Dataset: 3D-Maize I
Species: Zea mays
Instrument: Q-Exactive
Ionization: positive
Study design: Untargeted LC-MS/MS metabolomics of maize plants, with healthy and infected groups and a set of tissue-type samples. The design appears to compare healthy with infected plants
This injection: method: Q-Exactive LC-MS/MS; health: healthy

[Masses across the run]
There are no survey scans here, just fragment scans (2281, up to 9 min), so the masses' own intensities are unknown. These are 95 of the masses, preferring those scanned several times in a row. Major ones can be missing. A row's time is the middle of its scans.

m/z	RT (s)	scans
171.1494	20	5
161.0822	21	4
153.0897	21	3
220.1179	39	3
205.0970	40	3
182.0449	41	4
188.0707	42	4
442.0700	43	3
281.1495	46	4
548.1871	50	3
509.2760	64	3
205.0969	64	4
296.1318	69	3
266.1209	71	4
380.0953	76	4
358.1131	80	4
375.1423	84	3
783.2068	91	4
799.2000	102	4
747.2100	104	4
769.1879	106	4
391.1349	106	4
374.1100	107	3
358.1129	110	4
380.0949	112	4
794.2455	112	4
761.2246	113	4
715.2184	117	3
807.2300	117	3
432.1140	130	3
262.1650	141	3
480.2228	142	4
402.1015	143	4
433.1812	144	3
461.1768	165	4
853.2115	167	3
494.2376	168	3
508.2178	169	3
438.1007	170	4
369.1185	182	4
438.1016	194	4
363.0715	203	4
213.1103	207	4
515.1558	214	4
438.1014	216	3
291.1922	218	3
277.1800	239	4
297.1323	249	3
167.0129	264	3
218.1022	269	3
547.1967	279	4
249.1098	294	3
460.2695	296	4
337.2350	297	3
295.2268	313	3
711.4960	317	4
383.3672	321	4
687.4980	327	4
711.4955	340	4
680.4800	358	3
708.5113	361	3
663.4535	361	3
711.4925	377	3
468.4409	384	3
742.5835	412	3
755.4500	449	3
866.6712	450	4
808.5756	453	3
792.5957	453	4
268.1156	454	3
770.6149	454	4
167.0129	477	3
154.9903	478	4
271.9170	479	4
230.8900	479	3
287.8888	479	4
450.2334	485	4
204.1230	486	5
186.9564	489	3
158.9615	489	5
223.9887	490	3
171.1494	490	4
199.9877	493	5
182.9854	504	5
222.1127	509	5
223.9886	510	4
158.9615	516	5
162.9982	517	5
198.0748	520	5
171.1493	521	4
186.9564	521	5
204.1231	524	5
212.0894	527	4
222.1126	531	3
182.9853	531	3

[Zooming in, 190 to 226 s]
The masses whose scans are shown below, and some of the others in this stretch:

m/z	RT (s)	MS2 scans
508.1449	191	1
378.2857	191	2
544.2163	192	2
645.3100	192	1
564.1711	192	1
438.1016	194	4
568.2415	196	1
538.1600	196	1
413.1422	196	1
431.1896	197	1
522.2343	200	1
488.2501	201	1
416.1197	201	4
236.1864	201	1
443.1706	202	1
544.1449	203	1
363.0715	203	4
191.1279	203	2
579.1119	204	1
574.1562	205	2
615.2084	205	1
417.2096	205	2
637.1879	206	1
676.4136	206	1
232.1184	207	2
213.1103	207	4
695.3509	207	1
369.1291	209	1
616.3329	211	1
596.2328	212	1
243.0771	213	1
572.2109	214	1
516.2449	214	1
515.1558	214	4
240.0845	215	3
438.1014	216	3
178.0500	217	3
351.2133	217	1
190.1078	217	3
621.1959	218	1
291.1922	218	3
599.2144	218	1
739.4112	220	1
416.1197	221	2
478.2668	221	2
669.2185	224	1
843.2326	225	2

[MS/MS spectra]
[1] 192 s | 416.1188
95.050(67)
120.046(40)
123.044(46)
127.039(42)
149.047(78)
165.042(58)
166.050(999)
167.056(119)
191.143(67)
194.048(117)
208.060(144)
Ion C17H22NO11+, likely [M+H]+ of C17H21NO11; structure open.
Peak assignments: m/z 208.060 C10H10NO4+; m/z 191.143 C13H19O+; m/z 166.050 C8H8NO3+; m/z 127.039 C6H7O3+; m/z 123.044 C7H7O2+; m/z 95.050 C6H7O+

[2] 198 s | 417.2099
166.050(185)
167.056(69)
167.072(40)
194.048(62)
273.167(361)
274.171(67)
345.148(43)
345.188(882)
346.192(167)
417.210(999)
Ion C18H34NaO9+, likely [M+Na]+ of C18H34O9; structure open. Another ion of the same compound would help confirm this.
Peak assignments: m/z 417.210 precursor; m/z 345.188 C15H30NaO7+ loss of C3H4O2; m/z 273.167 C12H26NaO5+

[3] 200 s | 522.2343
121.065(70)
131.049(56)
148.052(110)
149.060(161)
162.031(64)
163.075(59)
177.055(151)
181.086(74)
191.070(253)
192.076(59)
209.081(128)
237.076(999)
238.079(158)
Ranked ion formulas (unconfirmed): C26H36NO10+, score 0.75. Under C26H36NO10+: assigned ions: 237.076 C12H13O5+, 209.081 C11H13O4+, 191.070 C11H11O3+, 181.086 C10H13O3+, 177.055 C10H9O3+, 163.075 C10H11O2+, 149.060 C9H9O2+, 131.049 C9H7O+, 121.065 C8H9O+. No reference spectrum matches.

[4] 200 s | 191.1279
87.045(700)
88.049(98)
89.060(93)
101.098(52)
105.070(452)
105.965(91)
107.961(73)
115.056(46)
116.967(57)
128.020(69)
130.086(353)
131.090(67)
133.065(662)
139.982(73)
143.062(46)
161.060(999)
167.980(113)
Ion C9H19O4+, likely [M+H]+ of C9H18O4; structure open. Much of the strong signal is not assigned to this ion.

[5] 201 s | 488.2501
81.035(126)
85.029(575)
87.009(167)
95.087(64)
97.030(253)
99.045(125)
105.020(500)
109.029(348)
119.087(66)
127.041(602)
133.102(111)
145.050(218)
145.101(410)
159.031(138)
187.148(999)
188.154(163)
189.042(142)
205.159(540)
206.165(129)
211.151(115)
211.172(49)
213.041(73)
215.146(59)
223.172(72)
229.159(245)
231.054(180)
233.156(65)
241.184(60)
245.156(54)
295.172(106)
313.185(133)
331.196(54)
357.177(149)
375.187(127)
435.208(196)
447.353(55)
Ion C23H38NO10+, likely [M+NH4]+ of C23H34O10; structure open.
Peak assignments: m/z 357.177 C14H29O10+; m/z 231.054 C12H9NO4+•; m/z 229.159 C16H21O+; m/z 213.041 C9H9O6+; m/z 205.159 C14H21O+; m/z 189.042 C10H7NO3+•; m/z 187.148 C14H19+; m/z 145.101 C11H13+; m/z 145.050 C6H9O4+; m/z 133.102 C10H13+; m/z 119.087 C9H11+; m/z 109.029 C6H5O2+; m/z 99.045 C5H7O2+; m/z 95.087 C7H11+; m/z 85.029 C4H5O2+

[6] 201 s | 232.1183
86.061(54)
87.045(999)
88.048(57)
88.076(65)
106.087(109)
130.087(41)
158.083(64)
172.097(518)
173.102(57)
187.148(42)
[M+H]+ of C10H17NO5; best candidate, uncertain: 2-[acetyl(2-acetyloxyethyl)amino]ethyl acetate, CC(=O)OCCN(CCOC(C)=O)C(C)=O. Class: Carboxylic acids and derivatives.
Peak assignments: m/z 172.097 C8H14NO3+ loss of C2H4O2; m/z 130.087 C6H12NO2+; m/z 106.087 C4H12NO2+; m/z 88.076 C4H10NO+; m/z 87.045 C4H7O2+; m/z 86.061 C4H8NO+
Structure candidates for C10H17NO5 [M+H]+, most likely first: 2-[acetyl(2-acetyloxyethyl)amino]ethyl acetate, CC(=O)OCCN(CCOC(C)=O)C(C)=O (0.51); none of these (0.49)

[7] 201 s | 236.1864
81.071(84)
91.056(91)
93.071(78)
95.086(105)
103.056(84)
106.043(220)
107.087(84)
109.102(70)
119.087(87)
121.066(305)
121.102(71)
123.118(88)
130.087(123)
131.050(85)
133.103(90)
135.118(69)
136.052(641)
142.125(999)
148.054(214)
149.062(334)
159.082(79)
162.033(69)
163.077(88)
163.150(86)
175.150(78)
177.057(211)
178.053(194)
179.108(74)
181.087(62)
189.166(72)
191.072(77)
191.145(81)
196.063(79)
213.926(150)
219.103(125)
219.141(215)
No formula scored well. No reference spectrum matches.

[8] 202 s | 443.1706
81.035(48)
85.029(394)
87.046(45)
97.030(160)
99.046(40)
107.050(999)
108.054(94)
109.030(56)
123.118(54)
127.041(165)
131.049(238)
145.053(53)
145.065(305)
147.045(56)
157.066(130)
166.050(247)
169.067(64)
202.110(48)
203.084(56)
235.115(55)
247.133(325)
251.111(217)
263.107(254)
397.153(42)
Losses from the precursor: C6H12O6 to 263.107. Fragments with one fitting formula: 123.118 C9H15+, 107.050 C7H7O+, 85.029 C4H5O2+. No formula scored well. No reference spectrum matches.

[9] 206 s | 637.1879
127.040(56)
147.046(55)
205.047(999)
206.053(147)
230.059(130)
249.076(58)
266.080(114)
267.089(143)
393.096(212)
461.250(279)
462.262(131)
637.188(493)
Ion C31H34NaO13+, likely [M+Na]+ of C31H34O13; structure open.
Peak assignments: m/z 637.188 precursor; m/z 393.096 C20H18NaO7+; m/z 266.080 C13H14O6+•; m/z 249.076 C13H13O5+; m/z 230.059 C13H10O4+•; m/z 205.047 C9H10NaO4+

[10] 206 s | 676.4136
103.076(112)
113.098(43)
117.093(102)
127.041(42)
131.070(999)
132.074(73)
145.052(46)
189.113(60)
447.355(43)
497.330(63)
Ion formula probably C30H62NO15+.
Peak assignments: m/z 189.113 C9H17O4+; m/z 131.070 C6H11O3+; m/z 103.076 C5H11O2+

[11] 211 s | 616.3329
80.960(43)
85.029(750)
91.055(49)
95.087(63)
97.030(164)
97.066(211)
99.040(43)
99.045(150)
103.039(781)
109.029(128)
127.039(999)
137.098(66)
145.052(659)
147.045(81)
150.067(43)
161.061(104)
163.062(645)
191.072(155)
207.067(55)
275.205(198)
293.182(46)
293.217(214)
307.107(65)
Ion formula probably C30H50NO12+.
Peak assignments: m/z 163.062 C9H9NO2+•; m/z 147.045 C9H7O2+; m/z 127.039 C6H7O3+; m/z 109.029 C6H5O2+; m/z 103.039 C4H7O3+; m/z 95.087 C7H11+; m/z 91.055 C7H7+; m/z 85.029 C4H5O2+

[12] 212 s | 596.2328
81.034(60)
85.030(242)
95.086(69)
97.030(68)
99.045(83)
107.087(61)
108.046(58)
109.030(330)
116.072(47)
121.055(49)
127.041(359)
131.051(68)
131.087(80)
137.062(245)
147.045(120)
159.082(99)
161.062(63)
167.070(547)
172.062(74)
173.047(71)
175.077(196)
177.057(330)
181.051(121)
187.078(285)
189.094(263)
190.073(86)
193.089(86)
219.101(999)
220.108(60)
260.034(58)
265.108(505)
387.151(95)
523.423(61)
Fragments with one fitting formula: 107.087 C8H11+, 95.086 C7H11+, 81.034 C5H5O+. No formula scored well. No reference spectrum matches.

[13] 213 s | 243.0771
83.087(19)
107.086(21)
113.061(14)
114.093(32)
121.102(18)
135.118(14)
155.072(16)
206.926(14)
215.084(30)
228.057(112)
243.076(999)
Fragments with one fitting formula: 107.086 C8H11+. No formula scored well. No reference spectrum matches.

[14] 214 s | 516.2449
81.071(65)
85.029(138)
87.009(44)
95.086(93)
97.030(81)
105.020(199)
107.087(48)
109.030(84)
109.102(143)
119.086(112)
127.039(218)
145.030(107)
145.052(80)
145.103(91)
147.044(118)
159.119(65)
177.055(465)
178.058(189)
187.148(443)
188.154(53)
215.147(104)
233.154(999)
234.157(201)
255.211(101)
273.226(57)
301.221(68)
Ion C24H38NO11+, likely [M+NH4]+ of C24H34O11; structure open.
Peak assignments: m/z 255.211 C19H27+; m/z 233.154 C15H21O2+; m/z 187.148 C14H19+; m/z 177.055 C10H9O3+; m/z 147.044 C9H7O2+; m/z 127.039 C6H7O3+; m/z 119.086 C9H11+; m/z 109.102 C8H13+; m/z 107.087 C8H11+; m/z 95.086 C7H11+; m/z 87.009 C3H3O3+; m/z 85.029 C4H5O2+

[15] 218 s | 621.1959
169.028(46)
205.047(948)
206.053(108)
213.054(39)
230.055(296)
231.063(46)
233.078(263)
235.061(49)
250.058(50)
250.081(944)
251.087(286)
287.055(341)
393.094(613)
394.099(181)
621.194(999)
Ion C31H34NaO12+, likely [M+Na]+ of C31H34O12; structure open.
Peak assignments: m/z 621.194 precursor; m/z 393.094 C20H18NaO7+; m/z 287.055 C15H11O6+; m/z 250.081 C11H15NaO5+•; m/z 235.061 C12H11O5+; m/z 233.078 C11H14NaO4+; m/z 231.063 C11H12NaO4+; m/z 230.055 C11H11NaO4+•; m/z 213.054 C13H9O3+; m/z 205.047 C9H10NaO4+
Structure candidates for C31H34O12 [M+Na]+, most likely first: COc1cc(C(O)C(CO)Oc2c(OC)cc(C3Oc4c(O)cc(C=CC=O)cc4C3CO)cc2OC)cc(OC)c1O (in silico) (0.12); COc1cc(C(O)C(CO)Oc2c(OC)cc(C3Oc4c(OC)cc(C=CC(=O)O)cc4C3CO)cc2OC)ccc1O (in silico) (0.03); none of these (0.85)

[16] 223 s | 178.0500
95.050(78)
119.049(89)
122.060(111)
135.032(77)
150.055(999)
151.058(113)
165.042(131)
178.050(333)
Ion formula C9H8NO3+; adduct and structure open.
Peak assignments: m/z 178.050 precursor; m/z 165.042 C8H7NO3+•; m/z 150.055 C8H8NO2+ loss of CO; m/z 122.060 C7H8NO+ loss of C2O2; m/z 119.049 C8H7O+ loss of CHNO2; m/z 95.050 C6H7O+ loss of C3HNO2

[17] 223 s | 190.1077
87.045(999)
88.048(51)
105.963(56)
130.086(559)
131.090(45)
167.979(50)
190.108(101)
Ion formula C8H16NO4+; adduct and structure open.
Peak assignments: m/z 190.108 precursor; m/z 130.086 C6H12NO2+ loss of C2H4O2; m/z 87.045 C4H7O2+

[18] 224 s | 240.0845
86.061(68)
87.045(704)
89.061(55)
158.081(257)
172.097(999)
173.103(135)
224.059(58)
Ion C9H15NNaO5+, likely [M+Na]+ of C9H15NO5; structure open. Another ion of the same compound would help confirm this.
Peak assignments: m/z 172.097 C8H14NO3+ loss of CHNaO2; m/z 158.081 C7H12NO3+ loss of C2H3NaO2; m/z 87.045 C4H7O2+

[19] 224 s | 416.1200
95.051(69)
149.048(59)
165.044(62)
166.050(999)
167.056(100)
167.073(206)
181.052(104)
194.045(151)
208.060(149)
Ion C17H22NO11+, likely [M+H]+ of C17H21NO11; structure open.
Peak assignments: m/z 208.060 C10H10NO4+; m/z 194.045 C9H8NO4+; m/z 181.052 C12H7NO+•; m/z 167.073 C12H9N+•; m/z 166.050 C8H8NO3+

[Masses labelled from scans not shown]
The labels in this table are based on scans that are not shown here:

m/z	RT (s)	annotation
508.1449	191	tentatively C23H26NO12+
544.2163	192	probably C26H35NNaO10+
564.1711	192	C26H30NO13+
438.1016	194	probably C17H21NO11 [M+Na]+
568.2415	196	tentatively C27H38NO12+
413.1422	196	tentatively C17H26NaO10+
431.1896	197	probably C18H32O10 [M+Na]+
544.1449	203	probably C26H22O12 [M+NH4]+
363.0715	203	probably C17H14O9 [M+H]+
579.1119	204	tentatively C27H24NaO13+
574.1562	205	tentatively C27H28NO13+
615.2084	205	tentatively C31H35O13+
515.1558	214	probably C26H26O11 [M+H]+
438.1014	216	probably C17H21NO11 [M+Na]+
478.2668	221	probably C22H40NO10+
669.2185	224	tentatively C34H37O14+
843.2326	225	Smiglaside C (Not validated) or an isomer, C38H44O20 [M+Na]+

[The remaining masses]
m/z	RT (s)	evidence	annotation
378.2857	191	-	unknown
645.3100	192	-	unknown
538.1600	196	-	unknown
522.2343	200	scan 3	unknown
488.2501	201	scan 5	probably C23H34O10 [M+NH4]+
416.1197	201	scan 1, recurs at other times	probably C17H21NO11 [M+H]+ (perhaps background, or a peak's tail)
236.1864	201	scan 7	unknown
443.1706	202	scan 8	unknown
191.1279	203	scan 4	probably C9H18O4 [M+H]+ (the spectrum may be mixed)
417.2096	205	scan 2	probably C18H34O9 [M+Na]+
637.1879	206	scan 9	probably C31H34O13 [M+Na]+
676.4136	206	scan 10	tentatively C30H62NO15+
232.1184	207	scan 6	tentatively 2-[acetyl(2-acetyloxyethyl)amino]ethyl acetate, C10H17NO5 [M+H]+, usually a lab contaminant
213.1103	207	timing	probably [M+Na]+ of the molecule that gives 191.1279 (C9H18O4)
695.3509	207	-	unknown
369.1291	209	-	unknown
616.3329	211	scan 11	tentatively C30H50NO12+
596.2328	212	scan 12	unknown
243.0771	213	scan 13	unknown
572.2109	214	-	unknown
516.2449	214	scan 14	probably C24H34O11 [M+NH4]+
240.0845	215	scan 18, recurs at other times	probably C9H15NO5 [M+Na]+ (perhaps background, or a peak's tail)
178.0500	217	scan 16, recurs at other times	C9H8NO3+ (perhaps background, or a peak's tail)
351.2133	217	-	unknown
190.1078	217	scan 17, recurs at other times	C8H16NO4+ (perhaps background, or a peak's tail)
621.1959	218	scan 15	probably C31H34O12 [M+Na]+
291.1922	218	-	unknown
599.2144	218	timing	probably [M+H]+ of the molecule that gives 621.1959 (C31H34O12)
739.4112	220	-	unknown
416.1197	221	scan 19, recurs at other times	probably C17H21NO11 [M+H]+ (perhaps background, or a peak's tail)

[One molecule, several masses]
- At 203 s, 2 masses probably come from one molecule, C9H18O4: 191.1279 [M+H]+ and 213.1103 [M+Na]+.
- At 218 s, 2 masses probably come from one molecule, C31H34O12: 621.1959 [M+Na]+ and 599.2144 [M+H]+.